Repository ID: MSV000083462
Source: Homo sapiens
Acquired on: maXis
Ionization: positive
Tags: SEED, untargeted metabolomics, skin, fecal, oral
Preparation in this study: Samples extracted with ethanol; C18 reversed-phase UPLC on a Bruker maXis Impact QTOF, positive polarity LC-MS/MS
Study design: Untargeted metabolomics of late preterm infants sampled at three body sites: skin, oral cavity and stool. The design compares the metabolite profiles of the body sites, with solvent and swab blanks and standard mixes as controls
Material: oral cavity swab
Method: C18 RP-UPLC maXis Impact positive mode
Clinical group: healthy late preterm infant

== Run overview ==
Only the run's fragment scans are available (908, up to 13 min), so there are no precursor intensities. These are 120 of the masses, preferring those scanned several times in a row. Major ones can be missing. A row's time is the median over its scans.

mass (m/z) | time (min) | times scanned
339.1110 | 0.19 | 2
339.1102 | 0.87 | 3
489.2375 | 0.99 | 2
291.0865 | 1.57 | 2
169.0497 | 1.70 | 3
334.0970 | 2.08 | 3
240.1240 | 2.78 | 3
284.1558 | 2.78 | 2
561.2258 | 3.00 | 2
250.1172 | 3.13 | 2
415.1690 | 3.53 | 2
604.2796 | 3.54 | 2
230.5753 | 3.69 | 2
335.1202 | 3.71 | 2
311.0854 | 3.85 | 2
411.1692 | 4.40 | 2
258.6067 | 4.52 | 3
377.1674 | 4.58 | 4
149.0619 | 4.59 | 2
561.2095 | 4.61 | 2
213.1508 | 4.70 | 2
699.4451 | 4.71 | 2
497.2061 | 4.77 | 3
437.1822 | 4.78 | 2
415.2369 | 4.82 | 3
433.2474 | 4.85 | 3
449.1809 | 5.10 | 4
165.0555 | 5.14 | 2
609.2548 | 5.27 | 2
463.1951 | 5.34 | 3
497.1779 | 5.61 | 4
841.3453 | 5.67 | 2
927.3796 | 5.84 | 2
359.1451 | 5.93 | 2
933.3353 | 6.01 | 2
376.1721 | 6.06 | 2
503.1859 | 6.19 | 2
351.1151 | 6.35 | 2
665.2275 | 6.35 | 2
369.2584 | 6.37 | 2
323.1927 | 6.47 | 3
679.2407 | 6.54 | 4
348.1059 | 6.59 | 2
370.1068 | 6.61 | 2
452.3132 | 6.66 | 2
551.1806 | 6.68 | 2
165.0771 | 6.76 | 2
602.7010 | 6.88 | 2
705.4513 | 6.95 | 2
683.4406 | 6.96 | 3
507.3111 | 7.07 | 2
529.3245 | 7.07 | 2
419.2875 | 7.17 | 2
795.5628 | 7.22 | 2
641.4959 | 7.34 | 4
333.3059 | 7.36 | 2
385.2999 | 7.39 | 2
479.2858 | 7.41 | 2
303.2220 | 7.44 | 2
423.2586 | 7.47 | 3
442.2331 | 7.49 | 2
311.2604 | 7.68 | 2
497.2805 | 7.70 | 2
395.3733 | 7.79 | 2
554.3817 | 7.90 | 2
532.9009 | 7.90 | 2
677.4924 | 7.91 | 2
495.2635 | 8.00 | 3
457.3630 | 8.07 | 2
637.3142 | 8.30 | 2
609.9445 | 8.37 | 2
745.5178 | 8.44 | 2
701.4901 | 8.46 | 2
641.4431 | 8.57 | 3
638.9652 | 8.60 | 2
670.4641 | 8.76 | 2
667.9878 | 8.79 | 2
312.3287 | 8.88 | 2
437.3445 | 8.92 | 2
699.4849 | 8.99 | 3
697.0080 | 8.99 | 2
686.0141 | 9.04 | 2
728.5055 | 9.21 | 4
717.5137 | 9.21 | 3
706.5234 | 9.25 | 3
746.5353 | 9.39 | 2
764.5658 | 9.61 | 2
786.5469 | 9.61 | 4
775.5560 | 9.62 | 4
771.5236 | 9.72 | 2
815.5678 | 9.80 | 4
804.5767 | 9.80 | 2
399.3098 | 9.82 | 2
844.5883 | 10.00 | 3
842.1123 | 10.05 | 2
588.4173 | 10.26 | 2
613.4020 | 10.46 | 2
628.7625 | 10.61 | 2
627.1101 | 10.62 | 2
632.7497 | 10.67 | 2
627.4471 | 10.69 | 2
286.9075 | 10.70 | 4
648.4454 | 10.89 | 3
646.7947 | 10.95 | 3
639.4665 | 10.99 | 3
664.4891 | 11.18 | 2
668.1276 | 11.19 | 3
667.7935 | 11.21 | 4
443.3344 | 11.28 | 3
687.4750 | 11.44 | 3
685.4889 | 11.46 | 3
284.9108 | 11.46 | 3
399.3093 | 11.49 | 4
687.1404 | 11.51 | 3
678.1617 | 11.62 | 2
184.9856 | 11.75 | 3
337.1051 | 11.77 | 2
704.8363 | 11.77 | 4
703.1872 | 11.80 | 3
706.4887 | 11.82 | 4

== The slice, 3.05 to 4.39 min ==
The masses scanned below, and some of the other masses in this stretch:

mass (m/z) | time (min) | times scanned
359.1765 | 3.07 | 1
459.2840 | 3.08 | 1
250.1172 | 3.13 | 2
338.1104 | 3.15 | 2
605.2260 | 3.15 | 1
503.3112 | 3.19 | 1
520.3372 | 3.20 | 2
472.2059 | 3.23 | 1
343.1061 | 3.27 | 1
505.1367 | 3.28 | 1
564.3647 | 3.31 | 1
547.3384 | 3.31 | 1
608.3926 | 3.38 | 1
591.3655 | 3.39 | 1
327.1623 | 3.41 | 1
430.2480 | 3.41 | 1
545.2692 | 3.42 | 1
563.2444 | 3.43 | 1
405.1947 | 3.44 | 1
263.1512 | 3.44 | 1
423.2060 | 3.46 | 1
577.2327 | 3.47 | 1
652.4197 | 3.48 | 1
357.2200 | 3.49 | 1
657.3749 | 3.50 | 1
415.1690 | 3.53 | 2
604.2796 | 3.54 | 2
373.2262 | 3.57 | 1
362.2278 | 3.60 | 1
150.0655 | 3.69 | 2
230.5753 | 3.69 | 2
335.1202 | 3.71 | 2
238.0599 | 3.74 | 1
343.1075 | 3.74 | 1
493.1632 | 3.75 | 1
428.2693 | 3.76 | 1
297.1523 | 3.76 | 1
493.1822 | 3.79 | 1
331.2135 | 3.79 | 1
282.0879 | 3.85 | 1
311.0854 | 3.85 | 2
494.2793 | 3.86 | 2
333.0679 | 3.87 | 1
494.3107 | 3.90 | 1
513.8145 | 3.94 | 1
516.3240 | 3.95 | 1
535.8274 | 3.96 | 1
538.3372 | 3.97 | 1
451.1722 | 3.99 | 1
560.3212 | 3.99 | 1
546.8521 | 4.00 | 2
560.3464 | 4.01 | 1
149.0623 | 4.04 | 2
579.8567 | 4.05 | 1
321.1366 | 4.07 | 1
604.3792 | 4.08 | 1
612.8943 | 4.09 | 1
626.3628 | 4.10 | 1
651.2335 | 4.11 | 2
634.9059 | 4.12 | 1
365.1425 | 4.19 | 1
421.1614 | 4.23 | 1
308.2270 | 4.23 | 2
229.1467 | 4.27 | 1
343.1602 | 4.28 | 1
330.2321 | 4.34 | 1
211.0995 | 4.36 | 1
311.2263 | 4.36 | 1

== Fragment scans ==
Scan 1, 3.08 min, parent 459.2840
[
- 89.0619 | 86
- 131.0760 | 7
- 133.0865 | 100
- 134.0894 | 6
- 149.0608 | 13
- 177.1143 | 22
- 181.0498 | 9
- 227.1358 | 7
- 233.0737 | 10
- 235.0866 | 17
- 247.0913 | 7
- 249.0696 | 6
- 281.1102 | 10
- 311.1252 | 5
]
[M+H]+ of C20H42O11, probably decaethylene glycol, OCCOCCOCCOCCOCCOCCOCCOCCOCCOCCO. This scan alone may not settle the call.
Candidates for C20H42O11 [M+H]+, with the chance of each:
  decaethylene glycol, OCCOCCOCCOCCOCCOCCOCCOCCOCCOCCO, p=0.74
  other, p=0.26
Assigned peaks:
  133.0865 C6H13O3+
  149.0608 C9H9O2+
  177.1143 C8H17O4+
  181.0498 C9H9O4+

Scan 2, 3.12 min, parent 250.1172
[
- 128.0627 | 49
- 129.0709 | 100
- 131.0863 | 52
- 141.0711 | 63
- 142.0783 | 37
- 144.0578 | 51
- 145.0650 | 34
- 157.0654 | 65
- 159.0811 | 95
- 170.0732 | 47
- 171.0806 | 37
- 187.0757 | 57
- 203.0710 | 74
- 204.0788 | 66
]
Ion formula probably C14H17O4+. The selected precursor is its M+1 isotope peak.

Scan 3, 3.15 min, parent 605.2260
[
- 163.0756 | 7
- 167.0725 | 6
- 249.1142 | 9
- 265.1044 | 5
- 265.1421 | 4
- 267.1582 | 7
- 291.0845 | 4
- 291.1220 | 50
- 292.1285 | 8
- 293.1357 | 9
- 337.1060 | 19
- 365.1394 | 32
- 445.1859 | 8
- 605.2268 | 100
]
[M+Na]+ of C28H38O13; probably Lyoniresinol 9'-glucoside, COc1cc(C2c3c(cc(OC)c(O)c3OC)CC(CO)C2COC2OC(CO)C(O)C(O)C2O)cc(OC)c1O or a near isomer. Class: Lignan glycosides.
Assigned peaks:
  163.0756 C10H11O2+
  167.0725 C9H11O3+
  249.1142 C14H17O4+
  337.1060 C18H18NaO5+
  605.2268 precursor

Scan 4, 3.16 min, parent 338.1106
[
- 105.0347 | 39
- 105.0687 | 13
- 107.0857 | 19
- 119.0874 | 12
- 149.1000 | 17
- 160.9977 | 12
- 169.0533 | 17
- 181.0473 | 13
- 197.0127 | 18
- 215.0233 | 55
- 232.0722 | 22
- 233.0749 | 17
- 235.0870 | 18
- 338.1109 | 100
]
Ion formula probably C18H18NaO5+. The selected precursor is its M+1 isotope peak.

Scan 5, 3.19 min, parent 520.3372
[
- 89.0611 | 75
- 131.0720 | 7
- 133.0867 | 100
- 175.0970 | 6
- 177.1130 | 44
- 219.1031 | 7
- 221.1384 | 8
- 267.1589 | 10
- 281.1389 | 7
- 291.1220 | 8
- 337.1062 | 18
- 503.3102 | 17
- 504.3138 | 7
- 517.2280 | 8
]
[M+NH4]+ of C22H46O12, probably undecaethylene glycol, OCCOCCOCCOCCOCCOCCOCCOCCOCCOCCOCCO. Class: Organooxygen compounds.
Candidates for C22H46O12 [M+NH4]+, with the chance of each:
  undecaethylene glycol, OCCOCCOCCOCCOCCOCCOCCOCCOCCOCCOCCO, p=0.82
  other, p=0.18
Assigned peaks:
  89.0611 C4H9O2+
  131.0720 C6H11O3+
  133.0867 C6H13O3+
  175.0970 C8H15O4+
  177.1130 C8H17O4+
  219.1031 C13H15O3+
  221.1384 C10H21O5+
  267.1589 C15H23O4+
  281.1389 C15H21O5+
  503.3102 C22H47O12+ loss of NH3

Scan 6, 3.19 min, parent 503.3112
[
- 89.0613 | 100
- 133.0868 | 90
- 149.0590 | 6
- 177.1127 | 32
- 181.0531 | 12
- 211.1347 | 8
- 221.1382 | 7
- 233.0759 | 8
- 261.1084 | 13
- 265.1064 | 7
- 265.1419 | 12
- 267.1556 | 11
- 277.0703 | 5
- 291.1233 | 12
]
Elutes with scan 5, and together they fit one molecule, C22H46O12, as [M+NH4]+ there and [M+H]+ here. [M+H]+ of C22H46O12: undecaethylene glycol, OCCOCCOCCOCCOCCOCCOCCOCCOCCOCCOCCO. Class: Organooxygen compounds.
Candidates for C22H46O12 [M+H]+, with the chance of each:
  undecaethylene glycol, OCCOCCOCCOCCOCCOCCOCCOCCOCCOCCOCCO, p=0.91
  other, p=0.09
Assigned peaks:
  89.0613 C4H9O2+
  133.0868 C6H13O3+
  149.0590 C9H9O2+
  177.1127 C8H17O4+
  211.1347 C12H19O3+
  221.1382 C10H21O5+
  265.1064 C14H17O5+
  265.1419 C15H21O4+

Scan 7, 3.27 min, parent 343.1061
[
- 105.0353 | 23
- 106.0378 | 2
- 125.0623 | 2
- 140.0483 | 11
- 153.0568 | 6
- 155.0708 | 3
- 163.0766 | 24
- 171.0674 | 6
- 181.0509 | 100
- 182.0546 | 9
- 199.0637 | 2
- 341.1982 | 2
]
[M+H-H2O]+ of C15H20O10; a weak lead is COc1cc(C(=O)OCC2OC(O)C(O)C(O)C2O)cc(OC)c1O or something close to it.
Candidates for C15H20O10 [M+H-H2O]+, with the chance of each:
  COc1cc(C(=O)OCC2OC(O)C(O)C(O)C2O)cc(OC)c1O, p=0.30
  Benzoic acid + 1O, 2MeO, O-Hex, COc1cc(C(=O)OC2OC(CO)C(O)C(O)C2O)cc(OC)c1O, p=0.08
  COc1cc(C(=O)OC2C(O)OC(CO)C(O)C2O)cc(OC)c1O, p=0.05
  COc1cc(C(=O)OC2C(O)C(O)OC(CO)C2O)cc(OC)c1O (in silico), p=0.04
  other, p=0.53
Assigned peaks:
  105.0353 C7H5O+
  153.0568 C8H9O3+ loss of C7H10O6
  163.0766 C10H11O2+ loss of C5H8O7
  171.0674 C8H11O4+ loss of C7H8O5
  181.0509 C9H9O4+ loss of C6H10O5

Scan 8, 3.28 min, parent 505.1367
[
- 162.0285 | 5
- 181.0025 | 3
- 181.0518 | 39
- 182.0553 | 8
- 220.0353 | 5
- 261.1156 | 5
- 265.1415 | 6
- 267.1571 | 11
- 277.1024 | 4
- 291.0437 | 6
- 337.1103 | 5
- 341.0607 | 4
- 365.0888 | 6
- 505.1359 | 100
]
Likely formula C22H26O12 ([M+Na]+, ion C22H26NaO12+). Class: Tannins. This scan alone may not settle the call.
Candidates for C22H26O12 [M+Na]+, with the chance of each:
  COc1cc(OC2OC(COC(=O)c3cc(OC)c(O)c(OC)c3)C(O)C(O)C2O)ccc1O, p=0.22
  4-Hydroxy-2-methoxyphenol 1-O-(6-O-syringoyl)glucoside, COc1cc(O)ccc1OC1OC(COC(=O)c2cc(OC)c(O)c(OC)c2)C(O)C(O)C1O, p=0.20
  other, p=0.58
Assigned peaks:
  181.0518 C9H9O4+
  261.1156 C15H17O4+
  341.0607 C16H14NaO7+ loss of C6H12O5
  505.1359 precursor

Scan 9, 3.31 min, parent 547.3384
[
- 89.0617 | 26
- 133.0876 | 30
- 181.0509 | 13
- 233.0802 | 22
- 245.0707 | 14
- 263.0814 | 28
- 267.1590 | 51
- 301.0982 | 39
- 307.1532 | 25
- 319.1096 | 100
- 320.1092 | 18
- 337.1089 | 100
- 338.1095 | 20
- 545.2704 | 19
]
Ion formula probably C24H51O13+. This scan alone may not settle the call. Some main peaks are unassigned, so the spectrum may be mixed.

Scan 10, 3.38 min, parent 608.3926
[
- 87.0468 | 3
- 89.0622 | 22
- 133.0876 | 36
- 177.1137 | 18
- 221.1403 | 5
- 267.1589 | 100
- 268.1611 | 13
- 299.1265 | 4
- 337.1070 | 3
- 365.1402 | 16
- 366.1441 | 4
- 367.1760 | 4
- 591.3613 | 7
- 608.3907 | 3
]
[M+NH4]+ of C26H54O14, probably HO-PEG13-OH, OCCOCCOCCOCCOCCOCCOCCOCCOCCOCCOCCOCCOCCO. This scan alone may not settle the call.
Candidates for C26H54O14 [M+NH4]+, with the chance of each:
  HO-PEG13-OH, OCCOCCOCCOCCOCCOCCOCCOCCOCCOCCOCCOCCOCCO, p=0.83
  other, p=0.17
Assigned peaks:
  133.0876 C6H13O3+
  177.1137 C8H17O4+
  221.1403 C10H21O5+
  267.1589 C15H23O4+
  591.3613 C26H55O14+ loss of NH3
  608.3907 precursor

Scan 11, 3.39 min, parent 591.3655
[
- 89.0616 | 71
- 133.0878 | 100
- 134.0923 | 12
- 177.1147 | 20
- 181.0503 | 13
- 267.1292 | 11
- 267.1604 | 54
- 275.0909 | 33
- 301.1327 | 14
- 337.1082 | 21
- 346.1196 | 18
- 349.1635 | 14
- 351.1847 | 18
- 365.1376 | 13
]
Comes out with scan 10, and together they fit one molecule, C26H54O14, as [M+NH4]+ there and [M+H]+ here. [M+H]+ of C26H54O14; best candidate, uncertain: HO-PEG13-OH, OCCOCCOCCOCCOCCOCCOCCOCCOCCOCCOCCOCCOCCO. Class: Organooxygen compounds. This scan alone may not settle the call.
Candidates for C26H54O14 [M+H]+, with the chance of each:
  HO-PEG13-OH, OCCOCCOCCOCCOCCOCCOCCOCCOCCOCCOCCOCCOCCO, p=0.67
  other, p=0.33
Assigned peaks:
  89.0616 C4H9O2+
  133.0878 C6H13O3+
  181.0503 C9H9O4+
  267.1604 C15H23O4+
  275.0909 C15H15O5+

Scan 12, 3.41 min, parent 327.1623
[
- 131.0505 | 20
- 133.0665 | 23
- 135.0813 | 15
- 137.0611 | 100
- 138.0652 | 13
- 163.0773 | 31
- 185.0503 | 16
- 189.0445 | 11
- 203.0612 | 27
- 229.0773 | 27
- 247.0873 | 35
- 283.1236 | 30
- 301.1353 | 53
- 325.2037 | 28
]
The ion is C20H23O4+. Some main peaks are unassigned, so the spectrum may be mixed.

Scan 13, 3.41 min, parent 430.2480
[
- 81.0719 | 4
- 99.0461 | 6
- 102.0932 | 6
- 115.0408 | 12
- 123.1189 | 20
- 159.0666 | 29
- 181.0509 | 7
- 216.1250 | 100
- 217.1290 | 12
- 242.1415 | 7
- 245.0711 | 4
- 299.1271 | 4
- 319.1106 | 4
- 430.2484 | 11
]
[M+H]+ of C21H35NO8, probably COC(=O)CCC(=O)OCCN1C(C)(C)CC(OC(=O)CCC(=O)OC)CC1(C)C.
Candidates for C21H35NO8 [M+H]+, with the chance of each:
  COC(=O)CCC(=O)OCCN1C(C)(C)CC(OC(=O)CCC(=O)OC)CC1(C)C, p=0.77
  other, p=0.23
Assigned peaks:
  81.0719 C6H9+
  99.0461 C5H7O2+
  102.0932 C5H12NO+
  115.0408 C5H7O3+
  123.1189 C9H15+
  159.0666 C7H11O4+
  181.0509 C9H9O4+
  216.1250 C10H18NO4+
  242.1415 C12H20NO4+ loss of C9H16O4
  430.2484 precursor

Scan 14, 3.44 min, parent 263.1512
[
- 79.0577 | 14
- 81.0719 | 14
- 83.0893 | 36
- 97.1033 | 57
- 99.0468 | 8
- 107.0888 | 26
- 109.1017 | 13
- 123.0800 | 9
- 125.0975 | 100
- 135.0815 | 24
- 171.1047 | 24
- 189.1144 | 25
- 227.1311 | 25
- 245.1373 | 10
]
Probably MG 9:1;O2, C12H22O6, as [M+H]+. This scan alone may not settle the call.
Assigned peaks:
  81.0719 C6H9+ loss of C6H14O6
  109.1017 C8H13+ loss of C4H10O6
  123.0800 C8H11O+
  125.0975 C8H13O+ loss of C4H10O5
  135.0815 C9H11O+
  189.1144 C9H17O4+ loss of C3H6O2
  245.1373 C12H21O5+ loss of H2O

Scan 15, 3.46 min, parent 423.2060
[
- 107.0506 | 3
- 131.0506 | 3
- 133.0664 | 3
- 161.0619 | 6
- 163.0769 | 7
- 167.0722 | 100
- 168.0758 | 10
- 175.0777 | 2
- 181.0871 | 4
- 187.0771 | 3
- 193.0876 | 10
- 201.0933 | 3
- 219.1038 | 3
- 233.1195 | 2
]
[M+H]+ of C22H30O8; best candidate, uncertain: 5,5'-Dimethoxysecoisolariciresinol, COc1cc(CC(CO)C(CO)Cc2cc(OC)c(O)c(OC)c2)cc(OC)c1O. This scan alone may not settle the call.
Candidates for C22H30O8 [M+H]+, with the chance of each:
  5,5'-Dimethoxysecoisolariciresinol, COc1cc(CC(CO)C(CO)Cc2cc(OC)c(O)c(OC)c2)cc(OC)c1O, p=0.52
  COc1cc(CC(O)C(O)CC(O)CCc2cc(OC)c(O)c(OC)c2)ccc1O, p=0.03
  other, p=0.45
Assigned peaks:
  161.0619 C10H9O2+
  163.0769 C10H11O2+
  167.0722 C9H11O3+
  193.0876 C11H13O3+

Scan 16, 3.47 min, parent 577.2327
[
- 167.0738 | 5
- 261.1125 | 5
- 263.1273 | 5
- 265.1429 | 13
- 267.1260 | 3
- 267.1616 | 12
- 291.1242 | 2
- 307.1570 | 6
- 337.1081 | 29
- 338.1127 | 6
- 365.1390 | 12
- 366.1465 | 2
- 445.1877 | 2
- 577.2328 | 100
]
Likely formula C27H38O12 ([M+Na]+, ion C27H38NaO12+). This ion alone may not settle the call.
Assigned peaks:
  267.1260 C14H19O5+
  267.1616 C15H23O4+
  307.1570 C17H23O5+
  577.2328 precursor

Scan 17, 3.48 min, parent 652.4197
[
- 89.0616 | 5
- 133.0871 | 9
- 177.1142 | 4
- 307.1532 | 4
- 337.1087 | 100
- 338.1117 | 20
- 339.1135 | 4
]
Ion formula probably C28H62NO15+.

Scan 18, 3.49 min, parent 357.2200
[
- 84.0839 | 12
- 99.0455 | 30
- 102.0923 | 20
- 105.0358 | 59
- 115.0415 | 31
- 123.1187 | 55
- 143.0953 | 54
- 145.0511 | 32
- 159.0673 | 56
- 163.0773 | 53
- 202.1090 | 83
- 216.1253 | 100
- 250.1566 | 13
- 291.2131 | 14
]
Fragments with one fitting formula: 123.1187 C9H15+.

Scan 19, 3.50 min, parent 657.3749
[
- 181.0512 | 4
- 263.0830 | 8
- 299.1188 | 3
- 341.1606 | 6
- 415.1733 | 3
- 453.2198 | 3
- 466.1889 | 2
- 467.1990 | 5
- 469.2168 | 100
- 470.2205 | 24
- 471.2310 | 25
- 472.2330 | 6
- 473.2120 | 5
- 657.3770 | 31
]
Ion formula probably C28H58NaO15+. This ion alone may not settle the call.

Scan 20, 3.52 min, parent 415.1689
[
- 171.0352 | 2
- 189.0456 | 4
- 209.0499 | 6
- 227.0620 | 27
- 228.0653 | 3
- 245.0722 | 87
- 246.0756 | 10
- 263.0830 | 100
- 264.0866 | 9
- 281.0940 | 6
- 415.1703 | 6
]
Formula candidates: C22H27N2O4S+ 0.49.

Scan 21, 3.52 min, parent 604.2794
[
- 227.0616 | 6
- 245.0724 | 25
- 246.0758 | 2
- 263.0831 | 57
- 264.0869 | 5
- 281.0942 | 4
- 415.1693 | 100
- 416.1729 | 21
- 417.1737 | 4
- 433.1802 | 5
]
Likely formula C30H39N5O7 ([M+Na]+, ion C30H39N5NaO7+). This ion alone may not settle the call.

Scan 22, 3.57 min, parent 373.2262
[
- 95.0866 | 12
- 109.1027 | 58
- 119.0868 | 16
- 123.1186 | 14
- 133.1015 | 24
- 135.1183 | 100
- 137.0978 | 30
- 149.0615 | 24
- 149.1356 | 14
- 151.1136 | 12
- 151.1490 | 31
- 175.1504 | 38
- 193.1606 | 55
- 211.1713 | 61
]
[M+H]+ of C19H32O7; a weak lead is CC1=C(CCC(C)OC2OC(CO)C(O)C(O)C2O)C(C)(C)CC(=O)C1 or something close to it. Class: Fatty Acyls. This scan alone may not settle the call.
Assigned peaks:
  95.0866 C7H11+
  109.1027 C8H13+
  119.0868 C9H11+
  123.1186 C9H15+
  133.1015 C10H13+
  135.1183 C10H15+
  137.0978 C9H13O+
  149.0615 C9H9O2+
  151.1136 C10H15O+
  151.1490 C11H19+
  175.1504 C13H19+ loss of C6H14O7
  193.1606 C13H21O+ loss of C6H12O6
  211.1713 C13H23O2+ loss of C6H10O5

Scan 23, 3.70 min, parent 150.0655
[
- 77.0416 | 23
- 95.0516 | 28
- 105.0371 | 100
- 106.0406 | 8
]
Ion formula probably C7H8N3O+. This scan alone may not settle the call. Some main peaks are unassigned, so the spectrum may be mixed.

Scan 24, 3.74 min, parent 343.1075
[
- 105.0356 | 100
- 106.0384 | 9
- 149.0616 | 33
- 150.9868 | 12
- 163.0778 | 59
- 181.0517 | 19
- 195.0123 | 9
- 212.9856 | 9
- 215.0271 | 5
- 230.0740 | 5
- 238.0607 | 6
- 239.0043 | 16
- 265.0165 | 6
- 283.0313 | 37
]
Neutral losses: C6H10O5 to 181.0517. Formula candidates: C12H24ClN2O5S+ 0.23; C10H23N4O5S2+ 0.19.

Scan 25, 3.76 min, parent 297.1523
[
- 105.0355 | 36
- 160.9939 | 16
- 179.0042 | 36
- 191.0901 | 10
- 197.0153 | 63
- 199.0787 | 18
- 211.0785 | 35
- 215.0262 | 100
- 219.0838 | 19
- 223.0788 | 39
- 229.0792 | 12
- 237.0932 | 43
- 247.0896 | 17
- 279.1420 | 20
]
Ion formula probably C19H21O3+. This scan alone may not settle the call. Some main peaks are unassigned, so the spectrum may be mixed.

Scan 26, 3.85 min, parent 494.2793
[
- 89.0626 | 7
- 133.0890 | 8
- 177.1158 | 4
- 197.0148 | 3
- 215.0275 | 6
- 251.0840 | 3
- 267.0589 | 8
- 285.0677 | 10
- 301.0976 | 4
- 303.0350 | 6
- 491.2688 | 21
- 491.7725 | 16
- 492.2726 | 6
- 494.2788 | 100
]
Ion formula probably C24H41NNaO8+. This ion alone may not settle the call.

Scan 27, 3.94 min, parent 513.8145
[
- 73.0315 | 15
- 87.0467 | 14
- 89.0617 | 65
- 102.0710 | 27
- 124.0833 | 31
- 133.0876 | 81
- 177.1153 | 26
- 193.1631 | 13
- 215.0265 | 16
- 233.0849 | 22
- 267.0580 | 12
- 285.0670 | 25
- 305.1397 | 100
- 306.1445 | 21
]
Fragments with one fitting formula: 89.0617 C4H9O2+. Often a marker: 89.0617 (polyethylene glycol unit); isomers are possible.

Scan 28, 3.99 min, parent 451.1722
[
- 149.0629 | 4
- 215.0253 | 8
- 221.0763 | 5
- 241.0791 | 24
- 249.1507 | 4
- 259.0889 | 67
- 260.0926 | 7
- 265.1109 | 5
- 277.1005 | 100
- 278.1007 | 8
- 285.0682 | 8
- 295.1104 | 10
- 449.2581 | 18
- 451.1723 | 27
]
Ion formula probably C21H32NaO7S+. This ion alone may not settle the call. Some main peaks are unassigned, so the spectrum may be mixed.

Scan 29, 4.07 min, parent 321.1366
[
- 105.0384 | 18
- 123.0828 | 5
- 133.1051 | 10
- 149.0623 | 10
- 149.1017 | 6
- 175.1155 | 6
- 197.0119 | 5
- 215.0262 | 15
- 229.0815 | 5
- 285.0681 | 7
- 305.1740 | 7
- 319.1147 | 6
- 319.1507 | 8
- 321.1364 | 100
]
Ion formula probably C17H21O6+. This scan alone may not settle the call.

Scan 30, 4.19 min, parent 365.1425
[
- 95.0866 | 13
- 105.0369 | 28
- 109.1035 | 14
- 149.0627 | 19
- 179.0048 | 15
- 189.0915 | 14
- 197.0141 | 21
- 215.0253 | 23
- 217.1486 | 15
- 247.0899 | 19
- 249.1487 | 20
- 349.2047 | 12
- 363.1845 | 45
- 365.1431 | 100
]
Fragments with one fitting formula: 95.0866 C7H11+.

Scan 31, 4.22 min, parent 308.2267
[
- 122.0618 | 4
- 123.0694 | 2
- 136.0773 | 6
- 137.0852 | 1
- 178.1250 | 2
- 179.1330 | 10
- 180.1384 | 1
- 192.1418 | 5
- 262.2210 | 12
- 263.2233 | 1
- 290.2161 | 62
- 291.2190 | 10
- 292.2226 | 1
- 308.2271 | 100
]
Neutral losses: H2O to 290.2161, CH2O2 to 262.2210.

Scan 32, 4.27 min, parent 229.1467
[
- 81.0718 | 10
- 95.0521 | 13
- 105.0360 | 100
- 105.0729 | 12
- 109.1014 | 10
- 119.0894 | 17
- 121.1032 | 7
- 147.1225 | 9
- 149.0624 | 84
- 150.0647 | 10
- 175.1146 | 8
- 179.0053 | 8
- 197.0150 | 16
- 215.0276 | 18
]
Fragments with one fitting formula: 121.1032 C9H13+, 81.0718 C6H9+.

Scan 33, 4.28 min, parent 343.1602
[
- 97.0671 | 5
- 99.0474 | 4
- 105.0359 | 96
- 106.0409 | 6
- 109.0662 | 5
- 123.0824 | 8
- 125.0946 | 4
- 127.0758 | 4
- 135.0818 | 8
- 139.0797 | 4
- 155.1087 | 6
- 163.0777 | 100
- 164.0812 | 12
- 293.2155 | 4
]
Ion formula probably C18H20FN4O2+. This scan alone may not settle the call.
Assigned peaks:
  105.0359 C4H6FO2+
  155.1087 C9H15O2+ loss of C9H5FN4

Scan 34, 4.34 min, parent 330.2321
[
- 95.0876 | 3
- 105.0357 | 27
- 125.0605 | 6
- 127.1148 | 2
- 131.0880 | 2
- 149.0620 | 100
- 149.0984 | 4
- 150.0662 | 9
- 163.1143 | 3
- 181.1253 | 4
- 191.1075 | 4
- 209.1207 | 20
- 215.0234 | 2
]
Ion formula probably C17H32NO5+. This scan alone may not settle the call. Some main peaks are unassigned, so the spectrum may be mixed.

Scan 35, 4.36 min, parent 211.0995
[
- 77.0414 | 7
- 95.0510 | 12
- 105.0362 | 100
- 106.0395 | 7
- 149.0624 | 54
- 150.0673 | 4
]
Fragments with one fitting formula: 95.0510 C6H7O+. Formula candidates: C8H19O4S+ 0.30.

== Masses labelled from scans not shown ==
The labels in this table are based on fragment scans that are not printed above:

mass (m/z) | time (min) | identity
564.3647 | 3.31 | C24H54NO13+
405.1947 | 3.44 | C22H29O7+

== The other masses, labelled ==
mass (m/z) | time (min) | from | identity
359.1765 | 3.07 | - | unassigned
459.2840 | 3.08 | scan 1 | likely decaethylene glycol, C20H42O11 [M+H]+, usually a lab contaminant
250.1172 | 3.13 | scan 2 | perhaps an isotope peak of C14H17O4+
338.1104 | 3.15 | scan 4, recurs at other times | perhaps an isotope peak of C18H18NaO5+ (perhaps background, or a peak's tail)
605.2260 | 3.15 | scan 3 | likely Lyoniresinol 9'-glucoside or an isomer, C28H38O13 [M+Na]+
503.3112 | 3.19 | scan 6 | undecaethylene glycol, C22H46O12 [M+H]+, usually a lab contaminant
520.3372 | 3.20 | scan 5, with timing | probably [M+NH4]+ of the molecule that gives 503.3112 (undecaethylene glycol), usually a lab contaminant
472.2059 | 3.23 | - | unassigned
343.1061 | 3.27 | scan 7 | tentatively COc1cc(C(=O)OCC2OC(O)C(O)C(O)C2O)cc(OC)c1O or an isomer, C15H20O10 [M+H-H2O]+
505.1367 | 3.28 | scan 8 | probably C22H26O12 [M+Na]+
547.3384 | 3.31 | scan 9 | tentatively C24H51O13+ (the spectrum may be mixed)
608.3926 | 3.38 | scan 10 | likely HO-PEG13-OH, C26H54O14 [M+NH4]+, usually a lab contaminant
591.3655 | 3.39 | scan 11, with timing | probably [M+H]+ of the molecule that gives 608.3926 (likely HO-PEG13-OH), usually a lab contaminant
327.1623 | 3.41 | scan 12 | probably C20H23O4+ (the spectrum may be mixed)
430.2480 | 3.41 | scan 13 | likely COC(=O)CCC(=O)OCCN1C(C)(C)CC(OC(=O)CCC(=O)OC)CC1(C)C, C21H35NO8 [M+H]+, usually a lab contaminant
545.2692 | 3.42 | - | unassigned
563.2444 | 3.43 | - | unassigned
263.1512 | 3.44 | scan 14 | likely MG 9:1;O2, C12H22O6 [M+H]+
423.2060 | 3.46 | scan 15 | tentatively 5,5'-Dimethoxysecoisolariciresinol, C22H30O8 [M+H]+
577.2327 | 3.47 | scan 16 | probably C27H38O12 [M+Na]+
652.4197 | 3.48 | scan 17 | tentatively C28H62NO15+
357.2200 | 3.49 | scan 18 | unassigned
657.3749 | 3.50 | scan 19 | tentatively C28H58NaO15+
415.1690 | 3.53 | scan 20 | unassigned
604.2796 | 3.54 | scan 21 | probably C30H39N5O7 [M+Na]+
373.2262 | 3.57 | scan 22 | tentatively CC1=C(CCC(C)OC2OC(CO)C(O)C(O)C2O)C(C)(C)CC(=O)C1 or an isomer, C19H32O7 [M+H]+
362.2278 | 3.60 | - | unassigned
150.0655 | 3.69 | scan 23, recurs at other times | tentatively C7H8N3O+ (the spectrum may be mixed) (perhaps background, or a peak's tail)
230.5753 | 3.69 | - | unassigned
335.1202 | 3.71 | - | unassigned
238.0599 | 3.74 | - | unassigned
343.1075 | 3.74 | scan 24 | unassigned
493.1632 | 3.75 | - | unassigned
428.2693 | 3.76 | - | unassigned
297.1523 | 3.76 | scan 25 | tentatively C19H21O3+ (the spectrum may be mixed)
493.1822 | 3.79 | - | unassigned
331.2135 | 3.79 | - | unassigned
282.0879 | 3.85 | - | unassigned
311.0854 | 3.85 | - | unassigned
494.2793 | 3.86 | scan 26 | tentatively C24H41NNaO8+
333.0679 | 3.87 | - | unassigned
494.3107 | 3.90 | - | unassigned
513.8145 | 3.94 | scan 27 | unassigned
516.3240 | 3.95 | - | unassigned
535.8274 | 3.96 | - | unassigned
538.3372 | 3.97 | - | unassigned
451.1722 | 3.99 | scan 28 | tentatively C21H32NaO7S+ (the spectrum may be mixed)
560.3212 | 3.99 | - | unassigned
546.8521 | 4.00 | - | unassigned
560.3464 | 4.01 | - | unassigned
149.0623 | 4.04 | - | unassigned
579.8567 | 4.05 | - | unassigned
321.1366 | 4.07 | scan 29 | tentatively C17H21O6+
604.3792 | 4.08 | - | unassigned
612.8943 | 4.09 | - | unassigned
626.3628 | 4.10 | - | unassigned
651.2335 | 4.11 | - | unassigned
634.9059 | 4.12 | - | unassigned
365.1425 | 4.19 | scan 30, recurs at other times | unassigned (perhaps background, or a peak's tail)
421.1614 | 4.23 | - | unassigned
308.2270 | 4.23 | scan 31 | unassigned
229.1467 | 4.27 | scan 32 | unassigned
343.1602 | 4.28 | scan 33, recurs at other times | tentatively C18H20FN4O2+ (perhaps background, or a peak's tail)
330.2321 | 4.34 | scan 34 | tentatively C17H32NO5+ (the spectrum may be mixed)
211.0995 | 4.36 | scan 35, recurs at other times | unassigned (perhaps background, or a peak's tail)
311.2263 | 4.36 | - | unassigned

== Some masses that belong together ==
- At 3.19 min, 2 masses probably come from one molecule, undecaethylene glycol (C22H46O12), usually a lab contaminant: 503.3112 [M+H]+ and 520.3372 [M+NH4]+.
- At 3.38 min, 2 masses probably come from one molecule, likely HO-PEG13-OH (C26H54O14), usually a lab contaminant: 608.3926 [M+NH4]+ and 591.3655 [M+H]+.